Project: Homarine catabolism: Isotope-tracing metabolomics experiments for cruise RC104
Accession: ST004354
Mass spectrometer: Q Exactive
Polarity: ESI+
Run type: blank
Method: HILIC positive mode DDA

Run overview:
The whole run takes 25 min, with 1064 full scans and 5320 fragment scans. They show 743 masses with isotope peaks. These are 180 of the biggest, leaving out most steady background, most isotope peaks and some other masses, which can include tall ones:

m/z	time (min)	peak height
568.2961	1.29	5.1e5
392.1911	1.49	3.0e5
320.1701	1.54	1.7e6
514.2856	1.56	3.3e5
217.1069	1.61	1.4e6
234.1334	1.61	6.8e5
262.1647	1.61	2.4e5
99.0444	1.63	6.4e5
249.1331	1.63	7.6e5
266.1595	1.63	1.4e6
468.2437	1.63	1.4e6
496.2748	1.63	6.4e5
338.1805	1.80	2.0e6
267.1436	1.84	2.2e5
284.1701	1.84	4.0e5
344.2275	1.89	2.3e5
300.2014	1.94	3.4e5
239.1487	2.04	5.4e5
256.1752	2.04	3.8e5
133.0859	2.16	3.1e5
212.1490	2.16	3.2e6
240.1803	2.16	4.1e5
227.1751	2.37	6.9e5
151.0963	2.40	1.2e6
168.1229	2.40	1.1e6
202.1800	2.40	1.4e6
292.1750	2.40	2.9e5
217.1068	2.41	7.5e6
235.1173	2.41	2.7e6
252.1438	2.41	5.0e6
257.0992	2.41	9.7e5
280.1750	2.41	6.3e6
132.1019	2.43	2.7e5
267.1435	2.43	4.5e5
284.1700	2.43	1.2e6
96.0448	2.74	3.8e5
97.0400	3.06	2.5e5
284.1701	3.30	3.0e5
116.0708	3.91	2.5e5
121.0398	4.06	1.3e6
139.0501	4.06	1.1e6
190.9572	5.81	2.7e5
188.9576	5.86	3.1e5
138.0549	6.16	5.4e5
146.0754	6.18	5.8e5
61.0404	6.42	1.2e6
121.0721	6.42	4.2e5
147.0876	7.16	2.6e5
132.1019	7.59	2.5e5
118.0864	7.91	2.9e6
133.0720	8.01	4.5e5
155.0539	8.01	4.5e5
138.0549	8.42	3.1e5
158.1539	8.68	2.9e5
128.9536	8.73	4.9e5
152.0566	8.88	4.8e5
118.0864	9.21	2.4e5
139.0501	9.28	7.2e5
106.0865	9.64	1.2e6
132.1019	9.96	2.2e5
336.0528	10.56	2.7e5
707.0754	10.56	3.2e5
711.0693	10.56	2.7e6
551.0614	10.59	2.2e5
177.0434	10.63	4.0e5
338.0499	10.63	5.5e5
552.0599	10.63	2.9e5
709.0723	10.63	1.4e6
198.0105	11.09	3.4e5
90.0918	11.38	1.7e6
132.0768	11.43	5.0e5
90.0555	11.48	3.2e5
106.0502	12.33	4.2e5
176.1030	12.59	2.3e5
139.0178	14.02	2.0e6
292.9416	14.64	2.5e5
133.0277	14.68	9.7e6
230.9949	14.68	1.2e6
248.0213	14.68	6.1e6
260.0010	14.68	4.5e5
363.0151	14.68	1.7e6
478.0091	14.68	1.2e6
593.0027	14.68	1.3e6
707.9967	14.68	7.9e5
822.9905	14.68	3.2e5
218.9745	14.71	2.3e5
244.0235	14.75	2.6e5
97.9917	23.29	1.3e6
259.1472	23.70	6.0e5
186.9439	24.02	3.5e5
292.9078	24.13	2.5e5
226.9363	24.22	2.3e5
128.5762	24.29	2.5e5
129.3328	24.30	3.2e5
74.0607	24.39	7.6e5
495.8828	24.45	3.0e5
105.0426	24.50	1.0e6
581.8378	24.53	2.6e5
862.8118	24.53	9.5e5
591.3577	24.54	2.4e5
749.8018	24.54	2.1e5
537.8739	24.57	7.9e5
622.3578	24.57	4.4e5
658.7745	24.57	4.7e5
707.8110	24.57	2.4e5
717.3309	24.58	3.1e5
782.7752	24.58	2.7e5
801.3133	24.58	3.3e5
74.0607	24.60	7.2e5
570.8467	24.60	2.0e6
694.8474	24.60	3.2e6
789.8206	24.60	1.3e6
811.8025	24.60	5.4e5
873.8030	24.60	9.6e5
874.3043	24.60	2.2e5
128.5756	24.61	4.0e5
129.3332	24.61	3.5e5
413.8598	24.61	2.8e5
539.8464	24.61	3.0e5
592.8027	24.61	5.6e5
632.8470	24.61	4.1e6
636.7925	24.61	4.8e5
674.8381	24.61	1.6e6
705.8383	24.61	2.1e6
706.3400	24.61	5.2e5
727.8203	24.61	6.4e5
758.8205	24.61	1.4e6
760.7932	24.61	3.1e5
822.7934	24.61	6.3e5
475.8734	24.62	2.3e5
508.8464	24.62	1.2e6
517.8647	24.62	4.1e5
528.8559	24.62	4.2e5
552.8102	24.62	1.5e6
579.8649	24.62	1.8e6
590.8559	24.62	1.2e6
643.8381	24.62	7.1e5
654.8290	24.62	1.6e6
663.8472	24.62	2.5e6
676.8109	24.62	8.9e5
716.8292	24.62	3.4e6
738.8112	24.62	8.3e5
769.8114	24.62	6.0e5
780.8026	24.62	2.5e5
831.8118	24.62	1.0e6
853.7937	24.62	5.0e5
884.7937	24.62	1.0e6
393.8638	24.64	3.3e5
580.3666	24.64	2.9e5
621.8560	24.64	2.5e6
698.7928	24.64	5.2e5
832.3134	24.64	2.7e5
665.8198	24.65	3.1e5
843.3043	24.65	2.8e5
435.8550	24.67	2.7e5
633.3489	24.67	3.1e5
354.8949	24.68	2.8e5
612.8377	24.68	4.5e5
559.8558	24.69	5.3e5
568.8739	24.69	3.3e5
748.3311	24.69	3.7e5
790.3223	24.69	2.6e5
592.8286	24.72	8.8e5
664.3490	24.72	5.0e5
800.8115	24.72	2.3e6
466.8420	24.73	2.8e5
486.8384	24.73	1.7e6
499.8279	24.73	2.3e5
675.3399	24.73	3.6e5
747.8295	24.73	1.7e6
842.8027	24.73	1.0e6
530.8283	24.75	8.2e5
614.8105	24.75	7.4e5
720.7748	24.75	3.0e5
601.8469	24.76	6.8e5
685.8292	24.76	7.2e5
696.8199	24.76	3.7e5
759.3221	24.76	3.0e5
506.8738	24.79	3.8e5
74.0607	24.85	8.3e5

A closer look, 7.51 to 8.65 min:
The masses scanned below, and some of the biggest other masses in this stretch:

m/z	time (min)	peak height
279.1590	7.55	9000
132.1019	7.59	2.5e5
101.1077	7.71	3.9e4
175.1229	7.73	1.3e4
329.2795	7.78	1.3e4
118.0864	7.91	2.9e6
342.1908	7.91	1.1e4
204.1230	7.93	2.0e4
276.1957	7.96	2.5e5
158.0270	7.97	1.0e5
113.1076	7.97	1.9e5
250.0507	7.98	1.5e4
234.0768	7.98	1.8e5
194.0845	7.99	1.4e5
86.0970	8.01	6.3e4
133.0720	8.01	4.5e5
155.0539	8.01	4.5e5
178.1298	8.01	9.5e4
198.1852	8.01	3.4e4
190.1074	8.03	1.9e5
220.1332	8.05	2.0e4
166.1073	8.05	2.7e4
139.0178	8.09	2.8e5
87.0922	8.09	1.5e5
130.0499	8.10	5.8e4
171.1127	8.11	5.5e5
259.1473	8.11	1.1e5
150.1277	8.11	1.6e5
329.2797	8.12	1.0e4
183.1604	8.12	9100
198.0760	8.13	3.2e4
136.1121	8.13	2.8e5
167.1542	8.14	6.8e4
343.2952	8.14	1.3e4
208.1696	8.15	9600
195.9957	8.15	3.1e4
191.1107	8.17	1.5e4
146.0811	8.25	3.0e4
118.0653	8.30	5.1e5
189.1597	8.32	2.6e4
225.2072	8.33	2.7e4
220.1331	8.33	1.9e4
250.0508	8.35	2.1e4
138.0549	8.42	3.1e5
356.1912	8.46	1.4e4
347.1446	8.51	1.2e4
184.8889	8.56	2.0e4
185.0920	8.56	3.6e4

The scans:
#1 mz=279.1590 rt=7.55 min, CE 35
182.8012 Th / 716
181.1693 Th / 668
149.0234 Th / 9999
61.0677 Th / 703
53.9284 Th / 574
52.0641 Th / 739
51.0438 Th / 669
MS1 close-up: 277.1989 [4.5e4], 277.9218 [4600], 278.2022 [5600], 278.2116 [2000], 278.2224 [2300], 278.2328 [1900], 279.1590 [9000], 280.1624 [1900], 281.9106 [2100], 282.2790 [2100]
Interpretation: C16H23O4+; most likely C16H22O4 as [M+H]+. No structure assigned. Class: Benzene and substituted derivatives.
Annotated peaks:
- 149.0234 = C8H5O3+

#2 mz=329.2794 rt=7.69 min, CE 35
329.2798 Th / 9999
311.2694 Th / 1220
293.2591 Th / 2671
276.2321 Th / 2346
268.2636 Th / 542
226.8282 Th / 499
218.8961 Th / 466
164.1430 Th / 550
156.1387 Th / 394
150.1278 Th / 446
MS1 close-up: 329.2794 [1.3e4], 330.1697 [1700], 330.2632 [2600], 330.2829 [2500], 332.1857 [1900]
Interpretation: The ion is C18H37N2O3+.
Annotated peaks:
- 150.1278 = C10H16N+
- 156.1387 = C9H18NO+
- 164.1430 = C11H18N+
- 268.2636 = C17H34NO+ loss of CH3NO2
- 276.2321 = C18H30NO+ loss of 2 H2O + NH3
- 293.2591 = C18H33N2O+ loss of 2 H2O
- 311.2694 = C18H35N2O2+ loss of H2O
- 329.2798 = C18H37N2O3+ (precursor)

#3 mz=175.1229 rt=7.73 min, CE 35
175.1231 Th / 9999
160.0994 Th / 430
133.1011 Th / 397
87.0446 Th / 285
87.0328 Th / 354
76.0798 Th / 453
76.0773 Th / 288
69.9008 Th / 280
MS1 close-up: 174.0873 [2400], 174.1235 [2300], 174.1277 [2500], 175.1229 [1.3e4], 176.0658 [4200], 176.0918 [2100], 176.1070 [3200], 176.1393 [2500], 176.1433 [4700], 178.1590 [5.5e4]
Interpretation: Ion formula probably C11H15N2+. A better scan would help confirm this.

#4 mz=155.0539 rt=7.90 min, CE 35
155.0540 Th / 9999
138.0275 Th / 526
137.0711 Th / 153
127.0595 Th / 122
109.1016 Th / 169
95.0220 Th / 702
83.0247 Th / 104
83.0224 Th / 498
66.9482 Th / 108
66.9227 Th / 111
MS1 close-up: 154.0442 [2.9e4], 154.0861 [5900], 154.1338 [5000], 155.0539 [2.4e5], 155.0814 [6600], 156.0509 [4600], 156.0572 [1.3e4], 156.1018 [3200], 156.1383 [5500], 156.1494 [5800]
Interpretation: [M+Na]+ of C3H8N4O2, probably methylenediurea, NC(=O)NCNC(N)=O.
Annotated peaks:
- 83.0247 = C3H3N2O+
- 95.0220 = C2H4N2NaO+ loss of CH4N2O
- 138.0275 = C3H5N3NaO2+ loss of NH3
- 155.0540 = C3H8N4NaO2+ (precursor)
Candidates for C3H8N4O2 [M+Na]+, with the chance of each:
- methylenediurea, NC(=O)NCNC(N)=O: 72%
- not listed: 28%

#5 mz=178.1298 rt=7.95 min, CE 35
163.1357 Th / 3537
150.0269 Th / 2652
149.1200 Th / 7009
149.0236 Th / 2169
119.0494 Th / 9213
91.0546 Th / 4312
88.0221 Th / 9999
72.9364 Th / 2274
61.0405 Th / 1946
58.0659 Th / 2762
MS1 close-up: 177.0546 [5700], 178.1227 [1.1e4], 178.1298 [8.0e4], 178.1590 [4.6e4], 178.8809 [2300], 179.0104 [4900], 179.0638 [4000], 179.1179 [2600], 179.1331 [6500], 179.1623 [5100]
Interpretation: No annotation.

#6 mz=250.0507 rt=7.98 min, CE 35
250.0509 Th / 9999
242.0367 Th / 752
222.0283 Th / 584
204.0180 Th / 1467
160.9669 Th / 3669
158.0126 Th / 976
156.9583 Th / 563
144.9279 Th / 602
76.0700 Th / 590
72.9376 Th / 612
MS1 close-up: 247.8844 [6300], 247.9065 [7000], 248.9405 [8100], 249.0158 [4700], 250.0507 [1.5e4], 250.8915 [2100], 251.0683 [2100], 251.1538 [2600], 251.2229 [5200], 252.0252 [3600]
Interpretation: The ion is C7H17KNO4S+. Another ion of the same compound would help confirm this.

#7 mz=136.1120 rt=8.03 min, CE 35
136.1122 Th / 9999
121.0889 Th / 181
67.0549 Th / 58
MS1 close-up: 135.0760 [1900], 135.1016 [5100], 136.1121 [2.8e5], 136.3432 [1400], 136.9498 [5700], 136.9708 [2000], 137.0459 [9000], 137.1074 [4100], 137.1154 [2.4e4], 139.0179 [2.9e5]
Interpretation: The ion is C9H14N+.
Annotated peaks:
- 67.0549 = C5H7+ loss of C4H7N
- 121.0889 = C8H11N+•
- 136.1122 = C9H14N+ (precursor)

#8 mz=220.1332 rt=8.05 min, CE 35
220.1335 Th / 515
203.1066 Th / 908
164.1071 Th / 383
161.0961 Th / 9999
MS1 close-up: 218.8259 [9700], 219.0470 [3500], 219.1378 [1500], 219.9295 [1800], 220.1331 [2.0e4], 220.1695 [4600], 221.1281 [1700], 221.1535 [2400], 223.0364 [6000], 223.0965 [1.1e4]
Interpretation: The ion is C13H18NO2+.
Annotated peaks:
- 161.0961 = C11H13O+ loss of C2H5NO
- 203.1066 = C13H15O2+ loss of NH3
- 220.1335 = C13H18NO2+ (precursor)

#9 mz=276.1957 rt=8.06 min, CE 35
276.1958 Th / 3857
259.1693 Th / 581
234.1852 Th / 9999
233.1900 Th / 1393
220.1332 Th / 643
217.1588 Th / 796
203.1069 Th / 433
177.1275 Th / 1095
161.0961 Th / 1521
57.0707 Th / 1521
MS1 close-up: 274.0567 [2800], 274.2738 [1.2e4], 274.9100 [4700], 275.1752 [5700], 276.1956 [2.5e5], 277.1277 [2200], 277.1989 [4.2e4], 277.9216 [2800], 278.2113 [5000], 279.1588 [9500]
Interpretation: The ion is C17H26NO2+.
Annotated peaks:
- 57.0707 = C4H9+
- 161.0961 = C11H13O+
- 177.1275 = C12H17O+ loss of C5H9NO
- 203.1069 = C13H15O2+ loss of C4H11N
- 217.1588 = C15H21O+ loss of C2H5NO
- 220.1332 = C13H18NO2+ loss of C4H8
- 233.1900 = C16H25O+ loss of HNCO
- 234.1852 = C15H24NO+ loss of C2H2O
- 259.1693 = C17H23O2+ loss of NH3
- 276.1958 = C17H26NO2+ (precursor)
Candidates for C17H25NO2 [M+H]+, with the chance of each:
- CC(C)(C)c1cc(C2CC(=O)N2)cc(C(C)(C)C)c1O (in silico): 10%
- 3-(3,5-ditert-butyl-2-hydroxyphenyl)prop-2-enamide, CC(C)(C)c1cc(C=CC(N)=O)c(O)c(C(C)(C)C)c1: 3%
- not listed: 87%

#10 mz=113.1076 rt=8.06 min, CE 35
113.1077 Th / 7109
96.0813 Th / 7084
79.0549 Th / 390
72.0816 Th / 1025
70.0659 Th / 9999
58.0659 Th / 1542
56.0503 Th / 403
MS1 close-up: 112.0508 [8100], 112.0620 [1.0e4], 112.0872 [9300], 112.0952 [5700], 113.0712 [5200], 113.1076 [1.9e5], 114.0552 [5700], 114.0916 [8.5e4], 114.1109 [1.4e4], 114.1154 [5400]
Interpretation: C6H13N2+; most likely C6H12N2 as [M+H]+. No structure assigned.
Annotated peaks:
- 56.0503 = C3H6N+ loss of C3H7N
- 58.0659 = C3H8N+ loss of C3H5N
- 70.0659 = C4H8N+ loss of C2H5N
- 72.0816 = C4H10N+ loss of C2H3N
- 96.0813 = C6H10N+ loss of NH3
- 113.1077 = C6H13N2+ (precursor)

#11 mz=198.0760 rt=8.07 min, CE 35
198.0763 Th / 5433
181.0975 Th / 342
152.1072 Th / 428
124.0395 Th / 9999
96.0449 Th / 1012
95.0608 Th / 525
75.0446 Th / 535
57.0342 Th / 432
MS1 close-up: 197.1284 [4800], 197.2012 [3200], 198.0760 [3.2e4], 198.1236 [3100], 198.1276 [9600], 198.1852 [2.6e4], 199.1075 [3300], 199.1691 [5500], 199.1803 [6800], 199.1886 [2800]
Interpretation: Ion formula probably C9H12NO4+. Possibly formed in the source. The spectrum may be mixed.
Annotated peaks:
- 57.0342 = C3H5O+
- 75.0446 = C3H7O2+
- 96.0449 = C5H6NO+
- 124.0395 = C6H6NO2+ loss of C3H6O2
- 198.0763 = C9H12NO4+ (precursor)

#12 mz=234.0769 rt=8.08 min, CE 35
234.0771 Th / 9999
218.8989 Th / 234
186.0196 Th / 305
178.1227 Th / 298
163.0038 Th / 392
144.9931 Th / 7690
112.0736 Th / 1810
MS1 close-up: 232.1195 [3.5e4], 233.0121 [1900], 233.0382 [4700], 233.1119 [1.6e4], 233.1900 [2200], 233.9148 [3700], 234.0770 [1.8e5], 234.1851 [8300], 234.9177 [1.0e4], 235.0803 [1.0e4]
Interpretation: Tentatively C[N+](C)(CCO)CCCS(=O)(=O)[O-] (C7H17NO4S, [M+Na]+). Class: Organic sulfonic acids and derivatives.
Annotated peaks:
- 112.0736 = C4H11NNaO+
- 144.9931 = C3H6NaO3S+ loss of C4H11NO
- 163.0038 = C3H8NaO4S+ loss of C4H9N
- 234.0771 = C7H17NNaO4S+ (precursor)
Candidates for C7H17NO4S [M+Na]+, with the chance of each:
- C[N+](C)(CCO)CCCS(=O)(=O)[O-]: 54%
- not listed: 46%

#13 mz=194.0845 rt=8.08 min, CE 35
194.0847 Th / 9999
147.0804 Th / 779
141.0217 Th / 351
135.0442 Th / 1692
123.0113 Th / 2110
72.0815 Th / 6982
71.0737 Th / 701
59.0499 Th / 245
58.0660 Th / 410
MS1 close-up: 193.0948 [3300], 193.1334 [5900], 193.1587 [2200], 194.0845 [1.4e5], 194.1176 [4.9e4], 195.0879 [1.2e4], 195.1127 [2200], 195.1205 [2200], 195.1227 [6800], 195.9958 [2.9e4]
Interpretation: Ion formula probably C7H16NO3S+.
Annotated peaks:
- 58.0660 = C3H8N+
- 72.0815 = C4H10N+
- 123.0113 = C3H7O3S+ loss of C4H9N
- 194.0847 = C7H16NO3S+ (precursor)

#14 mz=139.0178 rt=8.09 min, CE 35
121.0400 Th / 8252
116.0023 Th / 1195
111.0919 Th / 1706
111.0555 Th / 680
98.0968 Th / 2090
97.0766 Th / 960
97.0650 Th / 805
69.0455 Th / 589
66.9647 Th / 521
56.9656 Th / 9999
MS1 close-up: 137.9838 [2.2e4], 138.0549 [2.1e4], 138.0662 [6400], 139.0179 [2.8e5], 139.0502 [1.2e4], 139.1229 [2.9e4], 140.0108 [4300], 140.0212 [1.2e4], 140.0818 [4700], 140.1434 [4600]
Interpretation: Probably not a sample metabolite as such: calcium adduct ion, CaC4H7N2O+.

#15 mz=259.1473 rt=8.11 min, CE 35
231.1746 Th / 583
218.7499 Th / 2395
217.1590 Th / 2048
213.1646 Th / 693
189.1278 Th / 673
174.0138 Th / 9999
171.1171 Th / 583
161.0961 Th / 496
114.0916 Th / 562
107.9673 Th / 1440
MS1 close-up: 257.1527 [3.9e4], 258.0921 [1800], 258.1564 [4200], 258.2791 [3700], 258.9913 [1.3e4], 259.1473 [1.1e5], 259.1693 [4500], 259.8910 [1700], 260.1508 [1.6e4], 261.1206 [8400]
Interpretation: By mass alone: 171.1171 C13H15+, 114.0916 C6H12NO+.

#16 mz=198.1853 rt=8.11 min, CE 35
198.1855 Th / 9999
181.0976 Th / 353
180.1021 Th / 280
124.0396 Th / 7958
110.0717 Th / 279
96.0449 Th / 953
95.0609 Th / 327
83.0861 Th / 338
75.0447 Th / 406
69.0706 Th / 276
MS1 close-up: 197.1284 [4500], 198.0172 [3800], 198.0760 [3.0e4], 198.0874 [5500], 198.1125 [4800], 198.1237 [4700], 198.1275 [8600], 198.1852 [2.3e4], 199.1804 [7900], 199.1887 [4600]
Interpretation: The ion is C12H24NO+. The spectrum may be mixed.

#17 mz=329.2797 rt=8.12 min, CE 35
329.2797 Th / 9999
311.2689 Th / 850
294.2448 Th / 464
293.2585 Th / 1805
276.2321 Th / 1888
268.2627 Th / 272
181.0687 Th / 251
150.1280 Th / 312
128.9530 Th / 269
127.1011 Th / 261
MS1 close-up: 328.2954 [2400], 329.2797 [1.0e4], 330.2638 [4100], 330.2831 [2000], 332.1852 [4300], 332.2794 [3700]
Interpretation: The ion is C18H37N2O3+.

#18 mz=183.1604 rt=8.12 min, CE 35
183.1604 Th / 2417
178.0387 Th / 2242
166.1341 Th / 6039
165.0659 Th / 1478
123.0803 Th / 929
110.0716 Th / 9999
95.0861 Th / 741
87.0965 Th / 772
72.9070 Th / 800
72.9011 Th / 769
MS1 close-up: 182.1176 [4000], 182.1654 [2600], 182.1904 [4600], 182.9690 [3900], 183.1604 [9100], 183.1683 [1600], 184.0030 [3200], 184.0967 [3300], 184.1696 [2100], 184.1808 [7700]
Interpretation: Ion formula probably C9H19N4+. This spectrum alone may not be enough to confirm it.
Annotated peaks:
- 95.0861 = C7H11+ loss of C2H8N4
- 110.0716 = C5H8N3+ loss of C4H11N
- 166.1341 = C9H16N3+ loss of NH3
- 183.1604 = C9H19N4+ (precursor)

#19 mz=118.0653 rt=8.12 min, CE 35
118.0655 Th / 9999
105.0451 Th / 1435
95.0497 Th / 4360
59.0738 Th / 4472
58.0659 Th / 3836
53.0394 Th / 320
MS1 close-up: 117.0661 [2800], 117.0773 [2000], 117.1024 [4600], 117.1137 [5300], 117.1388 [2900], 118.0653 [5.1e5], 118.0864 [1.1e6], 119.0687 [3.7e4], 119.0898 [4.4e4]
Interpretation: The ion is C8H8N+. The spectrum may be mixed.

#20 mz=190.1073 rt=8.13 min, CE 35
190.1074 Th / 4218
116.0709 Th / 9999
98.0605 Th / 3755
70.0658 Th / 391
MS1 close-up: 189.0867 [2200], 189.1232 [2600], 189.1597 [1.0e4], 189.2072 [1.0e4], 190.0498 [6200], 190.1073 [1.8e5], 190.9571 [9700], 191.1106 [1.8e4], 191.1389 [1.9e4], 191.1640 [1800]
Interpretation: The ion is C8H16NO4+. Class: Carboxylic acids and derivatives.
Annotated peaks:
- 98.0605 = C5H8NO+ loss of C3H8O3
- 116.0709 = C5H10NO2+ loss of C3H6O2
- 190.1074 = C8H16NO4+ (precursor)

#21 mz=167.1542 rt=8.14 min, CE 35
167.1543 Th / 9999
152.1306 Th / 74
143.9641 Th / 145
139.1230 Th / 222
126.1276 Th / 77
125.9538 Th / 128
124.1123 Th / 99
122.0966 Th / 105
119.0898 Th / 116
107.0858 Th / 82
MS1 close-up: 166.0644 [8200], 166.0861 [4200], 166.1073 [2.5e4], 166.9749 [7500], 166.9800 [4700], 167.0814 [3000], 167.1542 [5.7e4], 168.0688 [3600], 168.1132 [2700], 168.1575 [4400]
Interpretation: The ion is C10H19N2+.
Annotated peaks:
- 107.0858 = C8H11+ loss of C2H8N2
- 122.0966 = C8H12N+ loss of C2H7N
- 124.1123 = C8H14N+ loss of C2H5N
- 126.1276 = C8H16N+ loss of C2H3N
- 139.1230 = C8H15N2+ loss of C2H4
- 167.1543 = C10H19N2+ (precursor)

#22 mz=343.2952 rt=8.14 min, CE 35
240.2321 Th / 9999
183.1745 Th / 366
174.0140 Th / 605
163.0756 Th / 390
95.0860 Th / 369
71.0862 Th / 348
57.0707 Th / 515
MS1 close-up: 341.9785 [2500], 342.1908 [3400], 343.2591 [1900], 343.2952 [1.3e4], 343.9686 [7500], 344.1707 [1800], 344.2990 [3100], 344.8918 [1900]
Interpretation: The ion is C19H39N2O3+. Class: Carboxylic acids and derivatives.
Annotated peaks:
- 57.0707 = C4H9+
- 240.2321 = C15H30NO+

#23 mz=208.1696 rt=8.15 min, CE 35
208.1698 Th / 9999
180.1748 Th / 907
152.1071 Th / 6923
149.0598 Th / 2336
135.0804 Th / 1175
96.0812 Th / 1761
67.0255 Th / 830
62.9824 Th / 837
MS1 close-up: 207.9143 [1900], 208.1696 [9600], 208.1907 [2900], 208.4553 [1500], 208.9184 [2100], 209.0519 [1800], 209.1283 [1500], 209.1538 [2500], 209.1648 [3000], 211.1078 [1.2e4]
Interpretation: The ion is C13H22NO+.
Annotated peaks:
- 96.0812 = C6H10N+
- 135.0804 = C9H11O+ loss of C4H11N
- 152.1071 = C9H14NO+ loss of C4H8
- 180.1748 = C12H22N+ loss of CO
- 208.1698 = C13H22NO+ (precursor)
Candidates for C13H21NO [M+H]+, with the chance of each:
- 4-[2-(tert-butylamino)ethyl]-2-methylphenol, Cc1cc(CCNC(C)(C)C)ccc1O: 10%
- 4-[3-(tert-butylamino)propyl]phenol, CC(C)(C)NCCCc1ccc(O)cc1: 6%
- not listed: 84%

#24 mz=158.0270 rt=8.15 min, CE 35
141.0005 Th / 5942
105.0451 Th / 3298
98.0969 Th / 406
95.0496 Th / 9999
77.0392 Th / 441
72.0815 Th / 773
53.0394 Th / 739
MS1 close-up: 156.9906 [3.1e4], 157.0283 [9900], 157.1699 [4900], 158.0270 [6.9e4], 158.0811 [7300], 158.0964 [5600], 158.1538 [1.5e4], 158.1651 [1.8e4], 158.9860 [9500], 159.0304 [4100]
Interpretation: The ion is C6H8NO2S+. Class: Benzene and substituted derivatives.
Annotated peaks:
- 53.0394 = C4H5+
- 77.0392 = C6H5+ loss of H3NO2S
- 95.0496 = C6H7O+ loss of HNOS
- 141.0005 = C6H5O2S+ loss of NH3

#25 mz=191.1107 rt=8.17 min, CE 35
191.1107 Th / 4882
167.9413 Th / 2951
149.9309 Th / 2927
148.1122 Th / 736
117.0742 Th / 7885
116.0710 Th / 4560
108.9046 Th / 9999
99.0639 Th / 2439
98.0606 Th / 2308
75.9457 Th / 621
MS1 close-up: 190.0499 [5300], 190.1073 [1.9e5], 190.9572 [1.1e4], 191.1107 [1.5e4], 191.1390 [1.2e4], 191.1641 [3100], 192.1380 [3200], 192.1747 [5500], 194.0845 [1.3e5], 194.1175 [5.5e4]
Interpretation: The ion is C8H16NO4+. What was isolated is the M+1 isotope of that ion. The spectrum may be mixed.

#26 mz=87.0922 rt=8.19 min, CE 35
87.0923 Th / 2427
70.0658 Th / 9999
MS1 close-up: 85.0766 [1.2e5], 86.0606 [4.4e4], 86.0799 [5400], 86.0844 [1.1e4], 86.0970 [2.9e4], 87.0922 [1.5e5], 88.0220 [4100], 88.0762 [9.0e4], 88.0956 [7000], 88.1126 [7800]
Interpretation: C4H11N2+; most likely C4H10N2 as [M+H]+. No structure assigned.
Annotated peaks:
- 70.0658 = C4H8N+ loss of NH3
- 87.0923 = C4H11N2+ (precursor)
Candidates for C4H10N2 [M+H]+, with the chance of each:
- 2-methylprop-1-ene-1,1-diamine, CC(C)=C(N)N: 11%
- 1-imino-2-methylpropan-2-amine, CC(C)(N)C=N: 4%
- but-3-ene-1,1-diamine, C=CCC(N)N: 4%
- 2-(methylideneamino)propan-2-amine, C=NC(C)(C)N: 4%
- pyrrolidin-3-amine, NC1CCNC1: 3%
- not listed: 74%

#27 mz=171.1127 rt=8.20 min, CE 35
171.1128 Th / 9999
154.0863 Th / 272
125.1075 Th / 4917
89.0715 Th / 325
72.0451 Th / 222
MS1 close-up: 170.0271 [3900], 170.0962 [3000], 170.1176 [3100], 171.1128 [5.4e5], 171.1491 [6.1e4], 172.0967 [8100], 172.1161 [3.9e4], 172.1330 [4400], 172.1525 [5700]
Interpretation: C8H15N2O2+; most likely C8H14N2O2 as [M+H]+. No structure assigned. Class: Carboxylic acids and derivatives.
Annotated peaks:
- 72.0451 = C3H6NO+ loss of C5H9NO
- 89.0715 = C3H9N2O+ loss of C5H6O
- 125.1075 = C7H13N2+ loss of CH2O2
- 154.0863 = C8H12NO2+ loss of NH3
- 171.1128 = C8H15N2O2+ (precursor)

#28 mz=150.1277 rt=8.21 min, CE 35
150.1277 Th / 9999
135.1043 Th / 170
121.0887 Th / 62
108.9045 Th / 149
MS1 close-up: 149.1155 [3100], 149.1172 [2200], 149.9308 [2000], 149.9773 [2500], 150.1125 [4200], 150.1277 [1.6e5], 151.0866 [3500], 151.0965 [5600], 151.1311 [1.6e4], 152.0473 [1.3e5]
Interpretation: The ion is C10H16N+.
Annotated peaks:
- 121.0887 = C8H11N+•
- 135.1043 = C9H13N+•
- 150.1277 = C10H16N+ (precursor)

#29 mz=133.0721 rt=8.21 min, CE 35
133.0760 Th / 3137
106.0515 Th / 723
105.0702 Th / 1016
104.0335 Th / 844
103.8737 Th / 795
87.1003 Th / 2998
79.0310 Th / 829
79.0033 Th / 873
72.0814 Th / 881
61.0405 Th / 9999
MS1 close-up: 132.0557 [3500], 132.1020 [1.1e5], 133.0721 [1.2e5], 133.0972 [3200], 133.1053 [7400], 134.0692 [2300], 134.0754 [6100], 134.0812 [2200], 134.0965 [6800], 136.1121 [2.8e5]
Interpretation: This mass peaks at the same time as that of scan 4, and together they fit one molecule, C3H8N4O2, as [M+Na]+ there and [M+H]+ here. So this ion is probably C3H9N4O2+.
Candidates for C3H8N4O2 [M+H]+, with the chance of each:
- methylenediurea, NC(=O)NCNC(N)=O: 39%
- N-methyl-N-[[methyl(nitroso)amino]methyl]nitrous amide, CN(CN(C)N=O)N=O: 14%
- not listed: 47%

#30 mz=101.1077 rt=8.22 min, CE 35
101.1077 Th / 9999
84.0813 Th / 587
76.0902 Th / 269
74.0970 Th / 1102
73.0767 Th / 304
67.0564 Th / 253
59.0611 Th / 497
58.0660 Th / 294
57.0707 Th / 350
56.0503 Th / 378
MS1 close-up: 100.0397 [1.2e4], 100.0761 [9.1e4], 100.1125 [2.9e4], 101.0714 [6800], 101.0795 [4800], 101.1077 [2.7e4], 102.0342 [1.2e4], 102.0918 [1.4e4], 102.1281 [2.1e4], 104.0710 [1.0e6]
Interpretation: C5H13N2+; most likely C5H12N2 as [M+H]+. No structure assigned. Class: Organonitrogen compounds.
Annotated peaks:
- 56.0503 = C3H6N+ loss of C2H7N
- 57.0707 = C4H9+ loss of CH4N2
- 58.0660 = C3H8N+ loss of C2H5N
- 59.0611 = C2H7N2+ loss of C3H6
- 73.0767 = C3H9N2+ loss of C2H4
- 74.0970 = C4H12N+ loss of HCN
- 84.0813 = C5H10N+ loss of NH3
- 101.1077 = C5H13N2+ (precursor)

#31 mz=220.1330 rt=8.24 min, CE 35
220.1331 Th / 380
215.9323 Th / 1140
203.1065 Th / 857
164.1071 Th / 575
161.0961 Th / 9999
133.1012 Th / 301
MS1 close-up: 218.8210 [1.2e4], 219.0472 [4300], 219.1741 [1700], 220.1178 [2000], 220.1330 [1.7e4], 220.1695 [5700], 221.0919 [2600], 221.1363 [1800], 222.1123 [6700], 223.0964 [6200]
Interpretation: The ion is C13H18NO2+.
Annotated peaks:
- 161.0961 = C11H13O+ loss of C2H5NO
- 164.1071 = C10H14NO+ loss of C3H4O
- 203.1065 = C13H15O2+ loss of NH3
- 220.1331 = C13H18NO2+ (precursor)

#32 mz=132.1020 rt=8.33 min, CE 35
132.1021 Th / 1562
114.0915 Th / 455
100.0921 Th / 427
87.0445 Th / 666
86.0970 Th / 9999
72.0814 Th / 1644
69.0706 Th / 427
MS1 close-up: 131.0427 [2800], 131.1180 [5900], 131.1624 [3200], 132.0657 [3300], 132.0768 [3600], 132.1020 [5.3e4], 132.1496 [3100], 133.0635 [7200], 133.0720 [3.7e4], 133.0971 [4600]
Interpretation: Tentatively Leucine, CC(C)CC(N)C(=O)O or a related isomer (C6H13NO2, [M+H]+). Class: Carboxylic acids and derivatives.
Annotated peaks:
- 69.0706 = C5H9+ loss of CH5NO2
- 72.0814 = C4H10N+ loss of C2H4O2
- 86.0970 = C5H12N+ loss of CH2O2
- 87.0445 = C4H7O2+ loss of C2H7N
- 114.0915 = C6H12NO+ loss of H2O
- 132.1021 = C6H14NO2+ (precursor)

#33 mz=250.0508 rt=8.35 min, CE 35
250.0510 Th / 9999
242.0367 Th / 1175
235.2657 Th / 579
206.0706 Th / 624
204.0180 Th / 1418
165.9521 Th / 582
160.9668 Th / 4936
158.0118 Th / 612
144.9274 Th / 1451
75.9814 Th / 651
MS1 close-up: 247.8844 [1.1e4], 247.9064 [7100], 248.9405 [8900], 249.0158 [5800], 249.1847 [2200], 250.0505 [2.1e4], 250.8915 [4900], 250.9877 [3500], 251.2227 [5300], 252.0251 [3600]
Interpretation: The ion is C7H17KNO4S+. Another ion of the same compound would help confirm this.

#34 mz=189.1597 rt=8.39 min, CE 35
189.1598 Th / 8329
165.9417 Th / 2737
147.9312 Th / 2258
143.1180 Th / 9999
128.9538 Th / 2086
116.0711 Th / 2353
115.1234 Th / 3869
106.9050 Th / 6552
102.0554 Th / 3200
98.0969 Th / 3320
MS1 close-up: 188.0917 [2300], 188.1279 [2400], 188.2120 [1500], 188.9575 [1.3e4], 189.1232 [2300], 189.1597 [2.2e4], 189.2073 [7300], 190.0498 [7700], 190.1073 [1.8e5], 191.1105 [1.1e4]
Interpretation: Ion formula probably C9H21N2O2+. The spectrum may be mixed.
Annotated peaks:
- 98.0969 = C6H12N+ loss of C3H9NO2
- 102.0554 = C4H8NO2+ loss of C5H13N
- 115.1234 = C6H15N2+ loss of C3H6O2
- 116.0711 = C5H10NO2+ loss of C4H11N
- 143.1180 = C7H15N2O+ loss of C2H6O
- 189.1598 = C9H21N2O2+ (precursor)

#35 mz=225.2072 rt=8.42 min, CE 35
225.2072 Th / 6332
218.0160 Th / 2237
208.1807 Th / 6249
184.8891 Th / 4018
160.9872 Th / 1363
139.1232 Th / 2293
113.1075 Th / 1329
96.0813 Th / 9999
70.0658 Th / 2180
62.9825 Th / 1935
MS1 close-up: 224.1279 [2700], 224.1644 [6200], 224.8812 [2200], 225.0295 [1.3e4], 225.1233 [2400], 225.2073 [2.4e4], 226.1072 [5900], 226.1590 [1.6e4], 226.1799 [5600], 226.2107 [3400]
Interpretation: C12H25N4+; most likely C12H24N4 as [M+H]+. No structure assigned.
Annotated peaks:
- 70.0658 = C4H8N+
- 96.0813 = C6H10N+
- 113.1075 = C6H13N2+
- 139.1232 = C8H15N2+ loss of C4H10N2
- 208.1807 = C12H22N3+ loss of NH3
- 225.2072 = C12H25N4+ (precursor)
Candidates for C12H24N4 [M+H]+, with the chance of each:
- CC1CC2NC(C)NC3NC(C)CC(N1)C23: 13%
- 5,12-dimethyl-1,4,8,11-tetrazacyclotetradeca-4,11-diene, CC1=NCCNCCC(C)=NCCNCC1: 10%
- CC1CC2NC(C)CC3NC(C)CC(N1)N32: 4%
- not listed: 73%

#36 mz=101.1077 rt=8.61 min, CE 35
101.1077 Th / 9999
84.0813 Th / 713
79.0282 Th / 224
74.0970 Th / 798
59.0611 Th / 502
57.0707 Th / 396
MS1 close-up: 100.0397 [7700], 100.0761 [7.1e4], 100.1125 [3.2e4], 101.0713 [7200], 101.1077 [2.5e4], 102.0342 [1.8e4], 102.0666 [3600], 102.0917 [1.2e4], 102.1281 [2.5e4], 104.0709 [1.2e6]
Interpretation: C5H13N2+; most likely C5H12N2 as [M+H]+. No structure assigned. Class: Organonitrogen compounds.
Annotated peaks:
- 57.0707 = C4H9+ loss of CH4N2
- 59.0611 = C2H7N2+ loss of C3H6
- 74.0970 = C4H12N+ loss of HCN
- 84.0813 = C5H10N+ loss of NH3
- 101.1077 = C5H13N2+ (precursor)

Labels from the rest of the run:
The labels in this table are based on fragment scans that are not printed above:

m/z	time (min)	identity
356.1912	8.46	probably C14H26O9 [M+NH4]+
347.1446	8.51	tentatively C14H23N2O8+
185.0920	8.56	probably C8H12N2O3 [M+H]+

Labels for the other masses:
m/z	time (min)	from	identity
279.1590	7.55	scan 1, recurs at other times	probably C16H22O4 [M+H]+ (perhaps background, or a peak's tail)
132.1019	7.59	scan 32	tentatively Leucine or an isomer, C6H13NO2 [M+H]+
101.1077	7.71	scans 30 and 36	probably C5H12N2 [M+H]+
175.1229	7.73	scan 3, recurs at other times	tentatively C11H15N2+ (perhaps background, or a peak's tail)
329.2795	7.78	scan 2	C18H37N2O3+
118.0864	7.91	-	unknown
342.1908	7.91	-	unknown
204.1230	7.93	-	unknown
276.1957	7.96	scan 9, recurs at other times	C17H26NO2+ (perhaps background, or a peak's tail)
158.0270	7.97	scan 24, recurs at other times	C6H8NO2S+ (perhaps background, or a peak's tail)
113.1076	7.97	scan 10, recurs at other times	probably C6H12N2 [M+H]+ (perhaps background, or a peak's tail)
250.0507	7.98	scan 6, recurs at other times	probably C7H17KNO4S+ (perhaps background, or a peak's tail)
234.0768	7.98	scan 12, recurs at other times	tentatively C[N+](C)(CCO)CCCS(=O)(=O)[O-], C7H17NO4S [M+Na]+, usually a lab contaminant (perhaps background, or a peak's tail)
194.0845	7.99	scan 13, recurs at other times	tentatively C7H16NO3S+ (perhaps background, or a peak's tail)
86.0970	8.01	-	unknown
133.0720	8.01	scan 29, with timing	probably [M+H]+ of the molecule that gives 155.0539 (likely methylenediurea)
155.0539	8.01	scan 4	likely methylenediurea, C3H8N4O2 [M+Na]+
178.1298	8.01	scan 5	unknown
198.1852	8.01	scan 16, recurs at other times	probably C12H24NO+ (the spectrum may be mixed) (perhaps background, or a peak's tail)
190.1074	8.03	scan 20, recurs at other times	C8H16NO4+ (perhaps background, or a peak's tail)
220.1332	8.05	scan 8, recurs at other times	C13H18NO2+ (perhaps background, or a peak's tail)
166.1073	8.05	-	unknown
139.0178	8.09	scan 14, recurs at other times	probably a calcium adduct ion (perhaps background, or a peak's tail)
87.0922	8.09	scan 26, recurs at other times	probably C4H10N2 [M+H]+ (perhaps background, or a peak's tail)
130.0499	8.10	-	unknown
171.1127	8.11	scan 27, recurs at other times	probably C8H14N2O2 [M+H]+ (perhaps background, or a peak's tail)
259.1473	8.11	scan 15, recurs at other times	unknown (perhaps background, or a peak's tail)
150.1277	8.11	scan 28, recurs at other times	C10H16N+ (perhaps background, or a peak's tail)
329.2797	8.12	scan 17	probably C18H37N2O3+
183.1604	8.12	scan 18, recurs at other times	tentatively C9H19N4+ (perhaps background, or a peak's tail)
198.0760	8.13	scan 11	tentatively C9H12NO4+ (the spectrum may be mixed)
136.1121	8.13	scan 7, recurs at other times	C9H14N+ (perhaps background, or a peak's tail)
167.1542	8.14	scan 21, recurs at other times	C10H19N2+ (perhaps background, or a peak's tail)
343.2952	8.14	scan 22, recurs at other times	C19H39N2O3+ (perhaps background, or a peak's tail)
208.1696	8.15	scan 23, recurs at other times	C13H22NO+ (perhaps background, or a peak's tail)
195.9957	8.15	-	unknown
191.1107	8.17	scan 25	perhaps an isotope peak of C8H16NO4+
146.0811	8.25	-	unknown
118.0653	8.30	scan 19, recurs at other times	probably C8H8N+ (the spectrum may be mixed) (perhaps background, or a peak's tail)
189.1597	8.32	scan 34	tentatively C9H21N2O2+ (the spectrum may be mixed)
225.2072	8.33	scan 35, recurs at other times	probably C12H24N4 [M+H]+ (perhaps background, or a peak's tail)
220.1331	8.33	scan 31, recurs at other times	C13H18NO2+ (perhaps background, or a peak's tail)
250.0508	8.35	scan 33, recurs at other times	probably C7H17KNO4S+ (perhaps background, or a peak's tail)
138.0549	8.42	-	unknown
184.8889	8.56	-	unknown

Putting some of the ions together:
- At 8.01 min, 2 masses probably come from one molecule, likely methylenediurea (C3H8N4O2): 155.0539 [M+Na]+ and 133.0720 [M+H]+.